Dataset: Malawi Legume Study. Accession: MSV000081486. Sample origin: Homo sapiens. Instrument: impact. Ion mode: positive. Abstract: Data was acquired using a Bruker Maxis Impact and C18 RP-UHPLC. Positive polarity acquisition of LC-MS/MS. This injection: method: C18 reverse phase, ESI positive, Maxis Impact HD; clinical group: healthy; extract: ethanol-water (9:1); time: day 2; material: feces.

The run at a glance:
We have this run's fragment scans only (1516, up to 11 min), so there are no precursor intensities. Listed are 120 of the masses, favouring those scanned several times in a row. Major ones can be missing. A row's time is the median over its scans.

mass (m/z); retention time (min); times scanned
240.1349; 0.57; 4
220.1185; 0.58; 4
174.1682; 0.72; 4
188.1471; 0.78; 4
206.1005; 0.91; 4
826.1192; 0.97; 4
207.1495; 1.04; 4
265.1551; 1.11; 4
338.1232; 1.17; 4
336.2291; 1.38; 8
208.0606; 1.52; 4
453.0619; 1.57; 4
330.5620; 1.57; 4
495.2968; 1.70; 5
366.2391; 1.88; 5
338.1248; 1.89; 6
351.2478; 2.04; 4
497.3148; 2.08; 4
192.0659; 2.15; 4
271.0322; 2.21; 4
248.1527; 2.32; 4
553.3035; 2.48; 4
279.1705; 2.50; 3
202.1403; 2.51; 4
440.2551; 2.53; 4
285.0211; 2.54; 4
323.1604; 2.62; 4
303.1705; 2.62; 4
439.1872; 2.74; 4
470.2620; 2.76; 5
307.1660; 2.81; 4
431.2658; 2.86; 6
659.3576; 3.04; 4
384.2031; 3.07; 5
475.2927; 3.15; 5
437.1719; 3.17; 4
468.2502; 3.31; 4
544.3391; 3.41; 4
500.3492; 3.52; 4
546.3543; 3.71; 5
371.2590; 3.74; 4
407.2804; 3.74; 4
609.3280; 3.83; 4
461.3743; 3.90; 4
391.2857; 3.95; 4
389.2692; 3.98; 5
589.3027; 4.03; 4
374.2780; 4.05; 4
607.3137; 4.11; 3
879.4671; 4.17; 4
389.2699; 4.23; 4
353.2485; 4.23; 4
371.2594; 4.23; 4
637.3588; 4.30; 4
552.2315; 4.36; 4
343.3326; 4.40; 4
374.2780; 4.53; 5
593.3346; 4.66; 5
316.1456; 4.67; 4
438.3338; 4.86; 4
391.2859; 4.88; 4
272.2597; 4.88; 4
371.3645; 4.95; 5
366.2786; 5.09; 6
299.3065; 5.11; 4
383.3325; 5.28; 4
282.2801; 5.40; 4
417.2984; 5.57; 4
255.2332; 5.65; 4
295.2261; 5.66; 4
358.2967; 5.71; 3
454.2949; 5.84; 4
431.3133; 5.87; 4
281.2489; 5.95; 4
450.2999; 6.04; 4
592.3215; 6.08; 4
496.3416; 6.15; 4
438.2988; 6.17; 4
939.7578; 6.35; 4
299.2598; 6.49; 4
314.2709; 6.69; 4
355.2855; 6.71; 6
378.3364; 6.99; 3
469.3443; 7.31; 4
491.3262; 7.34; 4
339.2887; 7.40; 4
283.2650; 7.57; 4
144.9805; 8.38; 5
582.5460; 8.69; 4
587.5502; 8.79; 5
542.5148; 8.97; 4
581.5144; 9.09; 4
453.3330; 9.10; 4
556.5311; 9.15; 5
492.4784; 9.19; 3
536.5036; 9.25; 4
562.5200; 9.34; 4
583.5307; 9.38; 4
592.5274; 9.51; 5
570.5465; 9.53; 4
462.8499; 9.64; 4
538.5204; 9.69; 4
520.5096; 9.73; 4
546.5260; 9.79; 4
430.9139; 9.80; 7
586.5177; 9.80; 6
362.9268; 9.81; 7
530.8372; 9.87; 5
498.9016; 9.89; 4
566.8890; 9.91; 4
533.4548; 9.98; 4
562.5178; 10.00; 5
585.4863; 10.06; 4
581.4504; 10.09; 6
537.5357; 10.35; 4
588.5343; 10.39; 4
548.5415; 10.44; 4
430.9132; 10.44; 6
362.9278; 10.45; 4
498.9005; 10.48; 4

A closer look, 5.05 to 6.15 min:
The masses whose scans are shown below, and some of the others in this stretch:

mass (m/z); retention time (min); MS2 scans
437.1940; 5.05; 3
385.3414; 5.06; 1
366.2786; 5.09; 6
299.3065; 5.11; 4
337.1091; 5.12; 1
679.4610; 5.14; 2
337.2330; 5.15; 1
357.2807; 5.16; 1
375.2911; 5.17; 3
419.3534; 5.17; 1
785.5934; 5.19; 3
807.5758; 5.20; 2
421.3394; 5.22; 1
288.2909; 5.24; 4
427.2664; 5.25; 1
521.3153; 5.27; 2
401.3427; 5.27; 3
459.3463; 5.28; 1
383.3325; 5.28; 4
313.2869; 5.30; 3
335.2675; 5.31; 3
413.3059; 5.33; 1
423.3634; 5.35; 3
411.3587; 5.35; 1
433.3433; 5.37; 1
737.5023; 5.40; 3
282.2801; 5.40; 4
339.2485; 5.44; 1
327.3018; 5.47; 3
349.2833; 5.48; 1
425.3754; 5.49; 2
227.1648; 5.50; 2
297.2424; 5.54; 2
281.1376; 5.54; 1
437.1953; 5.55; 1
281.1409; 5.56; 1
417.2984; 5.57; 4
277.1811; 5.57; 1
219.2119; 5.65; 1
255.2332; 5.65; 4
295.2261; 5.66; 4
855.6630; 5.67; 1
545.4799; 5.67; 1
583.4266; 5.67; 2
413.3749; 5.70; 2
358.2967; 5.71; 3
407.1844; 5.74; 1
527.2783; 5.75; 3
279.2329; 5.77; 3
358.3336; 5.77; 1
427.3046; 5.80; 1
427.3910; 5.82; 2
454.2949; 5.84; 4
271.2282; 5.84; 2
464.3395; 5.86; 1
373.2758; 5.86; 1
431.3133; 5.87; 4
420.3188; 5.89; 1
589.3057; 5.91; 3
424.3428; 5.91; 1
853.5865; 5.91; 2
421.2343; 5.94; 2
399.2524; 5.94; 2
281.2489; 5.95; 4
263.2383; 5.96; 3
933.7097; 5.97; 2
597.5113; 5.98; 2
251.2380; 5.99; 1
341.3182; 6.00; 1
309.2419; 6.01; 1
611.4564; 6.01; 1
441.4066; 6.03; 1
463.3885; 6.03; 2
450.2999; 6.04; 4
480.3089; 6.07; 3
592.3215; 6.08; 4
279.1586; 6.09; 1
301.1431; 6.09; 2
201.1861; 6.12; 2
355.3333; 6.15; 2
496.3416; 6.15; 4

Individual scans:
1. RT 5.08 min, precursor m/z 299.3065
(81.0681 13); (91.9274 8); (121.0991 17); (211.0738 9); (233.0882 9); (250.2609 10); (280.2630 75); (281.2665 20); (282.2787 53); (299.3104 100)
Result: Precursor loses NH3 to 282.2787. Formula candidates: C18H39N2O+, score 0.13.

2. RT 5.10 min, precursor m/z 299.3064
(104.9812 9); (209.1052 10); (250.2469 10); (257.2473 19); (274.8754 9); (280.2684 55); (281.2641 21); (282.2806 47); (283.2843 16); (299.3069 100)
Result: Tentative composition C18H39N2O+. A better scan would help confirm this.

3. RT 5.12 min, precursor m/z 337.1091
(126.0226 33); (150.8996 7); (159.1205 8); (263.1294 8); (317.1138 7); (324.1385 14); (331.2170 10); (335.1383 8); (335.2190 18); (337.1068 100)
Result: Ion formula C20H17O5+; adduct and structure open. A better scan would help confirm this.

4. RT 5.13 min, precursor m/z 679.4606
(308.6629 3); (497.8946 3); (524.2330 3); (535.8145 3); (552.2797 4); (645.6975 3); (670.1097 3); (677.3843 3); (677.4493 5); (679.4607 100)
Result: Tentative composition C33H68NaO12+. Another ion of the same compound would help confirm this.

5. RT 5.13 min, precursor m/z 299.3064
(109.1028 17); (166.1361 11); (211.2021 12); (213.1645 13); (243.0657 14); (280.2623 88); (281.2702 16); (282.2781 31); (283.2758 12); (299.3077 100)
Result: C18H39N2O+; most likely C18H38N2O as [M+H]+. No structure assigned.

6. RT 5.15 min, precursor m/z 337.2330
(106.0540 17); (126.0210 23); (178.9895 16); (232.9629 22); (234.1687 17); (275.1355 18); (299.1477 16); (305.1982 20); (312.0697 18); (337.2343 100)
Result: Tentative composition C18H34NaO4+. Another ion of the same compound would help confirm this.

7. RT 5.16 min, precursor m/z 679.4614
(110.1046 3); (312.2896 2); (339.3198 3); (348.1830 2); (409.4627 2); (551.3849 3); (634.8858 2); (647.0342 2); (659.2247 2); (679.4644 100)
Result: Tentative composition C33H68NaO12+. Another ion of the same compound would help confirm this.

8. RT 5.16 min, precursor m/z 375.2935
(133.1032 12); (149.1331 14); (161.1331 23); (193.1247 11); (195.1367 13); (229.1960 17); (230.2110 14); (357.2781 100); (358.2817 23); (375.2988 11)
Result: Tentative composition C24H39O3+. Class: Steroids and steroid derivatives.
Assigned peaks:
- m/z 149.1331 C11H17+
- m/z 161.1331 C12H17+
- m/z 193.1247 C12H17O2+ (loss of C12H22O)
- m/z 195.1367 C12H19O2+ (loss of C12H20O)
- m/z 229.1960 C17H25+ (loss of C7H14O3)
- m/z 357.2781 C24H37O2+ (loss of H2O)

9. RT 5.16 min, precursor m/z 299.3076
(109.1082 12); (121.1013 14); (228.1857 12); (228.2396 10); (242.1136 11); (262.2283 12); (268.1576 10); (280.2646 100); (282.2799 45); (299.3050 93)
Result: Ion formula C18H39N2O+; adduct and structure open. A better scan would help confirm this. Much of the strong signal is not assigned to this ion.

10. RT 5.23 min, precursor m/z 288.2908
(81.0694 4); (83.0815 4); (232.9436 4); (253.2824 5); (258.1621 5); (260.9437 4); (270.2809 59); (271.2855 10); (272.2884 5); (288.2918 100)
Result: C17H38NO2+; most likely C17H37NO2 as [M+H]+. No structure assigned.
Assigned peaks:
- m/z 81.0694 C6H9+
- m/z 270.2809 C17H36NO+ (loss of H2O)
- m/z 288.2918 C17H38NO2+ precursor

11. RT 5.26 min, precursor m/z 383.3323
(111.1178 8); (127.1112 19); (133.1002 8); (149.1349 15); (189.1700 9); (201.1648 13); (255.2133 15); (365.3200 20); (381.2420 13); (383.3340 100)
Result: Tentative composition C27H43O+.

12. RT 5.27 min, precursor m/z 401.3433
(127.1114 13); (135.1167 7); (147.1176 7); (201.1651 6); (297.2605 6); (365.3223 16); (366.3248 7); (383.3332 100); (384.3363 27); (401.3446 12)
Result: Tentatively 24-oxocholesterol (LMST01010133), CC(C)C(=O)CCC(C)C1CCC2C3CC=C4CC(O)CCC4(C)C3CCC12C or a related isomer (C27H44O2, [M+H]+). Class: Steroids and steroid derivatives.
Ranked candidates for C27H44O2 [M+H]+:
- 24-oxocholesterol (LMST01010133), CC(C)C(=O)CCC(C)C1CCC2C3CC=C4CC(O)CCC4(C)C3CCC12C 27%
- other 73%
Assigned peaks:
- m/z 127.1114 C8H15O+
- m/z 135.1167 C10H15+
- m/z 147.1176 C11H15+
- m/z 201.1651 C15H21+
- m/z 297.2605 C22H33+ (loss of C5H12O2)
- m/z 365.3223 C27H41+ (loss of 2 H2O)
- m/z 383.3332 C27H43O+ (loss of H2O)
- m/z 401.3446 C27H45O2+ precursor

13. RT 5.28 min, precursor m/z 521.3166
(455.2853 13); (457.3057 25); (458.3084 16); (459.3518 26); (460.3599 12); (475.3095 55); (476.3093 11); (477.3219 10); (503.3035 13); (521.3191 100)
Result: Precursor loses H2O to 503.3035, CH2O2 to 475.3095.

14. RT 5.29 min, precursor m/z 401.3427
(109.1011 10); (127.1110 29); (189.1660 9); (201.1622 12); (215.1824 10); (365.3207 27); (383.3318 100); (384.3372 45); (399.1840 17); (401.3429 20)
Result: Tentatively 24-oxocholesterol (LMST01010133), CC(C)C(=O)CCC(C)C1CCC2C3CC=C4CC(O)CCC4(C)C3CCC12C or a related isomer (C27H44O2, [M+H]+). Class: Steroids and steroid derivatives.
Ranked candidates for C27H44O2 [M+H]+:
- 24-oxocholesterol (LMST01010133), CC(C)C(=O)CCC(C)C1CCC2C3CC=C4CC(O)CCC4(C)C3CCC12C 26%
- other 74%
Assigned peaks:
- m/z 109.1011 C8H13+
- m/z 127.1110 C8H15O+
- m/z 189.1660 C14H21+
- m/z 201.1622 C15H21+
- m/z 365.3207 C27H41+ (loss of 2 H2O)
- m/z 383.3318 C27H43O+ (loss of H2O)
- m/z 401.3429 C27H45O2+ precursor

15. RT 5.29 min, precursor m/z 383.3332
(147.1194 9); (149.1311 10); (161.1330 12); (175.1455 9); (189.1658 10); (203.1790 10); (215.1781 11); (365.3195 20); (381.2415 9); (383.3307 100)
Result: Appears at about the same time as scan 12, and together they fit one molecule, C27H44O2, as [M+H]+ there and [M+H-H2O]+ here. The ion is then C27H43O+.

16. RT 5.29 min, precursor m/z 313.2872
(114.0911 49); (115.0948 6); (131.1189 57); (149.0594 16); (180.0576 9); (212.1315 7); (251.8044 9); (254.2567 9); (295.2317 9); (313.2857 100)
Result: Tentative composition C18H37N2O2+. A better scan would help confirm this.
Ranked candidates for C18H36N2O2 [M+H]+:
- CCCCCCCCCCCC(=O)NCCCCNC(C)=O (in silico) 9%
- N-(6-amino-6-oxohexyl)dodecanamide, CCCCCCCCCCCC(=O)NCCCCCC(N)=O 7%
- other 84%
Assigned peaks:
- m/z 114.0911 C6H12NO+ (loss of C12H25NO)
- m/z 131.1189 C6H15N2O+ (loss of C12H22O)
- m/z 313.2857 C18H37N2O2+ precursor

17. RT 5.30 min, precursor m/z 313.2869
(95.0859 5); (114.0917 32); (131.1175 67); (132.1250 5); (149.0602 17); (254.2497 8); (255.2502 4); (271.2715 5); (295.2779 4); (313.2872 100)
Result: C18H37N2O2+; most likely C18H36N2O2 as [M+H]+. No structure assigned.
Ranked candidates for C18H36N2O2 [M+H]+:
- N-(6-amino-6-oxohexyl)dodecanamide, CCCCCCCCCCCC(=O)NCCCCCC(N)=O 18%
- CCCCCCCCCCCC(=O)NCCCCNC(C)=O (in silico) 11%
- other 71%
Assigned peaks:
- m/z 95.0859 C7H11+
- m/z 114.0917 C6H12NO+ (loss of C12H25NO)
- m/z 131.1175 C6H15N2O+ (loss of C12H22O)
- m/z 254.2497 C16H32NO+ (loss of C2H5NO)
- m/z 295.2779 C18H35N2O+ (loss of H2O)
- m/z 313.2872 C18H37N2O2+ precursor

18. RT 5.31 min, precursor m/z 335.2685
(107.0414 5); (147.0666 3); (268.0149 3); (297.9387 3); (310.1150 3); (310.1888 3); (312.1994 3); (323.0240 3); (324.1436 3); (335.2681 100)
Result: Comes out with scan 17, and together they fit one molecule, C18H36N2O2, as [M+H]+ there and [M+Na]+ here. The ion is then C18H36N2NaO2+.

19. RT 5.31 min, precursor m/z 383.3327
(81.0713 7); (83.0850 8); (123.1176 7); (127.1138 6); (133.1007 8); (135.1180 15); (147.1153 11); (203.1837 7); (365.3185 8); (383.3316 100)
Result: Comes out with scan 12, and together they fit one molecule, C27H44O2, as [M+H]+ there and [M+H-H2O]+ here. That would make the ion C27H43O+.

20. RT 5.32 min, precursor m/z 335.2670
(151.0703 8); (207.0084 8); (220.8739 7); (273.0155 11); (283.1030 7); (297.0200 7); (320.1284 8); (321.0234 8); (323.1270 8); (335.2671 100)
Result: Elutes with scan 17, and the two masses fit one molecule, C18H36N2O2, as [M+H]+ there and [M+Na]+ here. So this ion is probably C18H36N2NaO2+.

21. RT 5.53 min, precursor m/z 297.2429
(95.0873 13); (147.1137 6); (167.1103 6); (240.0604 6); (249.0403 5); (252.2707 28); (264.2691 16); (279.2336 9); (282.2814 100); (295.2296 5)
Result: Tentative composition C18H33O3+. Much of the strong signal is not assigned to this ion.

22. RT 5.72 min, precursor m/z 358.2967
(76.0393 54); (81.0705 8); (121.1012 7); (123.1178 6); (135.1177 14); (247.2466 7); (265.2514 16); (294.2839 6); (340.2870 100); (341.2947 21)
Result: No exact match. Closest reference: 2-(3-hydroxyheptadecanamido)acetic acid, CCCCCCCCCCCCCCC(O)CC(=O)NCC(=O)O ([M+H]+ 344.2795), shifted by +14.0157 (+CH2). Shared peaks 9, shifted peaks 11. Ion C20H40NO4+, neutral C20H39NO4. Treat the relationship as a lead only.
Assigned peaks:
- m/z 76.0393 C2H6NO2+
- m/z 81.0705 C6H9+
- m/z 121.1012 C9H13+
- m/z 123.1178 C9H15+
- m/z 135.1177 C10H15+
- m/z 265.2514 C18H33O+ (loss of C2H7NO3)
- m/z 340.2870 C20H38NO3+ (loss of H2O)

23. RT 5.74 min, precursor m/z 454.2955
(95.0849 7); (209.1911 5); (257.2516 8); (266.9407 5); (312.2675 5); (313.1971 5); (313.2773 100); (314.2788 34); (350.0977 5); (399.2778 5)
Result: lysophosphatidylethanolamine; LPE 16:0; C21H44NO7P; [M+H]+. Branching and the place of the chain on the backbone are not determined.
Assigned peaks:
- m/z 95.0849 C7H11+
- m/z 209.1911 C14H25O+
- m/z 313.2773 C19H37O3+ (loss of C2H8NO4P)

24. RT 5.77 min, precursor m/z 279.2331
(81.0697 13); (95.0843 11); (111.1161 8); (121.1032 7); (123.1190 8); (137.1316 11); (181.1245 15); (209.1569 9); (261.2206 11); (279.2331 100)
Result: Ion formula C18H31O2+; adduct and structure open.
Assigned peaks:
- m/z 81.0697 C6H9+ (loss of C12H22O2)
- m/z 95.0843 C7H11+ (loss of C11H20O2)
- m/z 111.1161 C8H15+ (loss of C10H16O2)
- m/z 137.1316 C10H17+ (loss of C8H14O2)
- m/z 181.1245 C11H17O2+ (loss of C7H14)
- m/z 261.2206 C18H29O+ (loss of H2O)
- m/z 279.2331 C18H31O2+ precursor

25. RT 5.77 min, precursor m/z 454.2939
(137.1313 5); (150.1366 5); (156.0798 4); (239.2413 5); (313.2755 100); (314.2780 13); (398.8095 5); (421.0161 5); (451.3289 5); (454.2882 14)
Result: Lipid: LPE 16:0 (C21H44NO7P, [M+H]+). The spectrum gives chain length, not branching or attachment site.
Assigned peaks:
- m/z 137.1313 C10H17+
- m/z 313.2755 C19H37O3+ (loss of C2H8NO4P)

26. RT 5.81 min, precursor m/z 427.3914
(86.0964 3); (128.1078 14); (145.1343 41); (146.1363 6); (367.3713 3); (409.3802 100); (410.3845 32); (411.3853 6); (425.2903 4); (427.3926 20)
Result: C25H51N2O3+; most likely C25H50N2O3 as [M+H]+. No structure assigned.
Ranked candidates for C25H50N2O3 [M+H]+:
- CCCCCCC(O)CCCCCCCCCCC(=O)NCCCCCNC(C)=O (in silico) 13%
- other 87%
Assigned peaks:
- m/z 128.1078 C7H14NO+
- m/z 145.1343 C7H17N2O+
- m/z 409.3802 C25H49N2O2+ (loss of H2O)
- m/z 427.3926 C25H51N2O3+ precursor

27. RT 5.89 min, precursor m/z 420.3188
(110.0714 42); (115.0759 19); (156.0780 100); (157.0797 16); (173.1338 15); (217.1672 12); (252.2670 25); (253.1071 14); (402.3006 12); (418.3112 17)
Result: C24H42N3O3+; most likely C24H41N3O3 as [M+H]+. No structure assigned. A better scan would help confirm this.
Assigned peaks:
- m/z 110.0714 C5H8N3+
- m/z 115.0759 C6H11O2+
- m/z 156.0780 C6H10N3O2+
- m/z 173.1338 C13H17+
- m/z 252.2670 C17H34N+ (loss of C7H8N2O3)

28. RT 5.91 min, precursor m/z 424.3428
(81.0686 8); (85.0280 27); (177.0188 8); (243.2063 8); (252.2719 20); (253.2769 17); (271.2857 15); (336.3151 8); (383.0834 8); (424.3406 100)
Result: Tentative composition C25H46NO4+. A better scan would help confirm this.

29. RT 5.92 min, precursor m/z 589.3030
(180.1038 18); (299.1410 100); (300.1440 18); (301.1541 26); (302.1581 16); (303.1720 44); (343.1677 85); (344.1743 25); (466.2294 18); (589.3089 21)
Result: Tentative composition C33H41N4O6+. Class: Tetrapyrroles and derivatives.
Ranked candidates for C33H40N4O6 [M+H]+:
- C=CC1=C(C)C(CC2=NC(=Cc3[nH]c(CC4NC(=O)C(C)=C4CC)c(C)c3CCC(=O)O)C(CCC(=O)O)=C2C)NC1=O 22%
- C=CC1=C(C)C(Cc2[nH]c(Cc3[nH]c(CC4=NC(=O)C(C)C4CC)c(C)c3CCC(=O)O)c(CCC(=O)O)c2C)=NC1=O 3%
- other 75%
Assigned peaks:
- m/z 180.1038 C10H14NO2+
- m/z 302.1581 C14H24NO6+
- m/z 589.3089 C33H41N4O6+ precursor

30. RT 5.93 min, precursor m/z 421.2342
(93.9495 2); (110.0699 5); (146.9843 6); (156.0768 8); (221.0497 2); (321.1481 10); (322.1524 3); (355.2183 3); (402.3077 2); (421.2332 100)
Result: Tentative composition C18H39NaO7P+.

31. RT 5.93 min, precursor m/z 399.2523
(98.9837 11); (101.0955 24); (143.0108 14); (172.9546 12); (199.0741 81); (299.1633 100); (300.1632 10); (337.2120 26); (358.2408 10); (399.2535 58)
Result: Likely Tri(butoxyethyl)phosphate, CCCCOCCOP(=O)(OCCOCCCC)OCCOCCCC or a close isomer (C18H39O7P, [M+H]+). Class: Organic phosphoric acids and derivatives.
Ranked candidates for C18H39O7P [M+H]+:
- Tri(butoxyethyl)phosphate, CCCCOCCOP(=O)(OCCOCCCC)OCCOCCCC 57%
- tris[1-(2-methylpropoxy)ethyl] phosphate, CC(C)COC(C)OP(=O)(OC(C)OCC(C)C)OC(C)OCC(C)C 15%
- other 28%
Assigned peaks:
- m/z 98.9837 H4O4P+
- m/z 101.0955 C6H13O+
- m/z 143.0108 C2H8O5P+
- m/z 299.1633 C12H28O6P+ (loss of C6H12O)
- m/z 337.2120 C16H34O5P+ (loss of C2H6O2)
- m/z 399.2535 C18H40O7P+ precursor

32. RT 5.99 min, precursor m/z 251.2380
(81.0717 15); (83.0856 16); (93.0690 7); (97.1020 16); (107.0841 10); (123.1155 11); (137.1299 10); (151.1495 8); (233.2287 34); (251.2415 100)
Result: Precursor loses H2O to 233.2287. By mass alone: 151.1495 C11H19+, 97.1020 C7H13+, 83.0856 C6H11+, 81.0717 C6H9+.

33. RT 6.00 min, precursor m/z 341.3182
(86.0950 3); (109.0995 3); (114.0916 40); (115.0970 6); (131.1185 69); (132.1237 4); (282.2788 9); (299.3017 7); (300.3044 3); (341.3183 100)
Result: C20H41N2O2+; most likely C20H40N2O2 as [M+H]+. No structure assigned. A better scan would help confirm this.
Assigned peaks:
- m/z 114.0916 C6H12NO+
- m/z 131.1185 C6H15N2O+
- m/z 282.2788 C18H36NO+ (loss of C2H5NO)
- m/z 341.3183 C20H41N2O2+ precursor

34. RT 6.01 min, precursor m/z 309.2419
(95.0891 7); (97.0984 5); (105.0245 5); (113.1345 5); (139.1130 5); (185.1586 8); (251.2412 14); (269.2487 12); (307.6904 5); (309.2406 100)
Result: Ion formula C19H33O3+; adduct and structure open. A better scan would help confirm this.

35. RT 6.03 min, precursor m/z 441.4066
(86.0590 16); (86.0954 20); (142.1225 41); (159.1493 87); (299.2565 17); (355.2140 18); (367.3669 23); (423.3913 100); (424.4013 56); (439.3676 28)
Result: Tentative composition C26H53N2O3+.
Ranked candidates for C26H52N2O3 [M+H]+:
- N-[2-(hexanoylamino)ethyl]-12-hydroxyoctadecanamide, CCCCCCC(O)CCCCCCCCCCC(=O)NCCNC(=O)CCCCC 15%
- N-[2-(hexanoylamino)ethyl]-2-hydroxyoctadecanamide, CCCCCCCCCCCCCCCCC(O)C(=O)NCCNC(=O)CCCCC 4%
- other 81%
Assigned peaks:
- m/z 86.0590 C4H8NO+
- m/z 86.0954 C5H12N+
- m/z 142.1225 C8H16NO+
- m/z 159.1493 C8H19N2O+
- m/z 299.2565 C18H35O3+ (loss of C8H18N2)
- m/z 367.3669 C23H47N2O+ (loss of C3H6O2)
- m/z 423.3913 C26H51N2O2+ (loss of H2O)

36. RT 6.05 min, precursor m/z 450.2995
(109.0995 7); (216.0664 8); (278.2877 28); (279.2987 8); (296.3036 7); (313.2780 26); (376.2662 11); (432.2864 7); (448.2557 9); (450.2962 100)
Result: Tentative composition C22H45NO6P+. A better scan would help confirm this.

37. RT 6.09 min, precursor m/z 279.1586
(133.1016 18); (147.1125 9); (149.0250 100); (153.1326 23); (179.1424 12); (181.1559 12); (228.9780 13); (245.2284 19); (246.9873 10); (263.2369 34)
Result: C16H23O4+; most likely C16H22O4 as [M+H]+. No structure assigned. Class: Benzene and substituted derivatives. A better scan would help confirm this.
Assigned peaks:
- m/z 133.1016 C10H13+ (loss of C6H10O4)
- m/z 149.0250 C8H5O3+ (loss of C8H18O)
- m/z 179.1424 C12H19O+ (loss of C4H4O3)

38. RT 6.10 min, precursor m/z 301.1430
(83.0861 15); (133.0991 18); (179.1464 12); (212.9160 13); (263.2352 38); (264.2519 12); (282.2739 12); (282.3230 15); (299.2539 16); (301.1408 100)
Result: Tentative composition C16H22NaO4+. A better scan would help confirm this.

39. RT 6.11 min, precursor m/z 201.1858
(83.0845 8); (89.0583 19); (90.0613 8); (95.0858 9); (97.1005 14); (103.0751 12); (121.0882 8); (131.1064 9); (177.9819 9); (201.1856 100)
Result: Ion formula C12H25O2+; adduct and structure open.

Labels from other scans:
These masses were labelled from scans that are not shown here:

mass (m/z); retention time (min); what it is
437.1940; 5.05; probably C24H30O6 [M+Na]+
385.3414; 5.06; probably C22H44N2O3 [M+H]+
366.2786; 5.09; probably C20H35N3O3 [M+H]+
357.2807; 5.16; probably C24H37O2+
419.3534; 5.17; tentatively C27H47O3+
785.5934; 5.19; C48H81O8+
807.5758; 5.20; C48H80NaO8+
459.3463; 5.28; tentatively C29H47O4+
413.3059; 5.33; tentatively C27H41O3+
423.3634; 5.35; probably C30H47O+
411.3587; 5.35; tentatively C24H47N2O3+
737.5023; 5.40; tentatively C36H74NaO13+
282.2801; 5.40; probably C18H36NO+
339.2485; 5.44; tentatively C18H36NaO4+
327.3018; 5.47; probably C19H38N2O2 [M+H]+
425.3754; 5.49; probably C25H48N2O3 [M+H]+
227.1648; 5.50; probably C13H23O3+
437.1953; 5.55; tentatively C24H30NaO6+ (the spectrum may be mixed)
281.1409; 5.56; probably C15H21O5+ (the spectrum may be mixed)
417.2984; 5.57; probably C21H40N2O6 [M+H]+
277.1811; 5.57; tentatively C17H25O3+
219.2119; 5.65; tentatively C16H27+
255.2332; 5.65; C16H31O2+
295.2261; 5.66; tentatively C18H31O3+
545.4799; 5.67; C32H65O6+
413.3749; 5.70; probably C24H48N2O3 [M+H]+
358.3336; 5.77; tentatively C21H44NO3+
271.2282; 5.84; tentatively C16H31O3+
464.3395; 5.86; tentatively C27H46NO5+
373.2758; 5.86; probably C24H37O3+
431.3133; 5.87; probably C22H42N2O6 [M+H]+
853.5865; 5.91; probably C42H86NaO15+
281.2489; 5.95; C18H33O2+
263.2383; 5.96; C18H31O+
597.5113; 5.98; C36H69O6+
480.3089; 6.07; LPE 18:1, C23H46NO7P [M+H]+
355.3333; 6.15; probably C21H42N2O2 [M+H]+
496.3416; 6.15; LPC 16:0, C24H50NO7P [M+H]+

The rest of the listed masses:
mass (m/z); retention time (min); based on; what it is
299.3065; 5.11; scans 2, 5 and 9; probably C18H38N2O [M+H]+
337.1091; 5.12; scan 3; probably C20H17O5+
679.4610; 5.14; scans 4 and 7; tentatively C33H68NaO12+
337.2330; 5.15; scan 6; tentatively C18H34NaO4+
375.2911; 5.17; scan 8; tentatively C24H39O3+
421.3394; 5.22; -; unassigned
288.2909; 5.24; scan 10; probably C17H37NO2 [M+H]+
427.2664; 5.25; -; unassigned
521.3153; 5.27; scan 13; unassigned
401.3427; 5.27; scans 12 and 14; tentatively 24-oxocholesterol (LMST01010133) or an isomer, C27H44O2 [M+H]+
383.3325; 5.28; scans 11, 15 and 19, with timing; probably [M+H-H2O]+ of the molecule that gives 401.3427 (tentatively 24-oxocholesterol (LMST01010133) or an isomer)
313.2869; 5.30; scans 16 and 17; probably C18H36N2O2 [M+H]+
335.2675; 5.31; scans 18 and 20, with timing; probably [M+Na]+ of the molecule that gives 313.2869 (C18H36N2O2)
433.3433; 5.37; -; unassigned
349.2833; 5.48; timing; probably [M+Na]+ of the molecule that gives 327.3018 (C19H38N2O2)
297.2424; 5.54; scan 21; tentatively C18H33O3+ (the spectrum may be mixed)
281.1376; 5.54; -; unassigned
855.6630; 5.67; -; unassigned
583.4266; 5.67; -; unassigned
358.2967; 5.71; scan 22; probably C20H39NO4 [M+H]+
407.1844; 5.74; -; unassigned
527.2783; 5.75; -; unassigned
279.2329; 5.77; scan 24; C18H31O2+
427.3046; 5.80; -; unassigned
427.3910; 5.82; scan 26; probably C25H50N2O3 [M+H]+
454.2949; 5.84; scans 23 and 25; LPE 16:0, C21H44NO7P [M+H]+
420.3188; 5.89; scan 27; probably C24H41N3O3 [M+H]+
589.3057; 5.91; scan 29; tentatively C33H41N4O6+
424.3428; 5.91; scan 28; tentatively C25H46NO4+
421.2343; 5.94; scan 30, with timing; probably [M+Na]+ of the molecule that gives 399.2524 (likely Tri(butoxyethyl)phosphate or an isomer), usually a lab contaminant
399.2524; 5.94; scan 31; likely Tri(butoxyethyl)phosphate or an isomer, C18H39O7P [M+H]+, usually a lab contaminant
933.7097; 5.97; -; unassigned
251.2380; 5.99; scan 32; unassigned
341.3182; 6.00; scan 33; probably C20H40N2O2 [M+H]+
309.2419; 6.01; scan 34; probably C19H33O3+
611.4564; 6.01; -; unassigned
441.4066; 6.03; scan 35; tentatively C26H53N2O3+
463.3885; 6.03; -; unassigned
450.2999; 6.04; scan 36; tentatively C22H45NO6P+
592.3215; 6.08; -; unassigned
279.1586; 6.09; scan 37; probably C16H22O4 [M+H]+
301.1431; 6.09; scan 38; tentatively C16H22NaO4+
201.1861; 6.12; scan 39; probably C12H25O2+

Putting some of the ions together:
- At 5.27 min, 2 masses probably come from one molecule, tentatively 24-oxocholesterol (LMST01010133) or an isomer (C27H44O2): 401.3427 [M+H]+ and 383.3325 [M+H-H2O]+.
- At 5.30 min, 2 masses probably come from one molecule, C18H36N2O2: 313.2869 [M+H]+ and 335.2675 [M+Na]+.
- At 5.47 min, 2 masses probably come from one molecule, C19H38N2O2: 327.3018 [M+H]+ and 349.2833 [M+Na]+.
- At 5.94 min, 2 masses probably come from one molecule, likely Tri(butoxyethyl)phosphate or an isomer (C18H39O7P), usually a lab contaminant: 399.2524 [M+H]+ and 421.2343 [M+Na]+.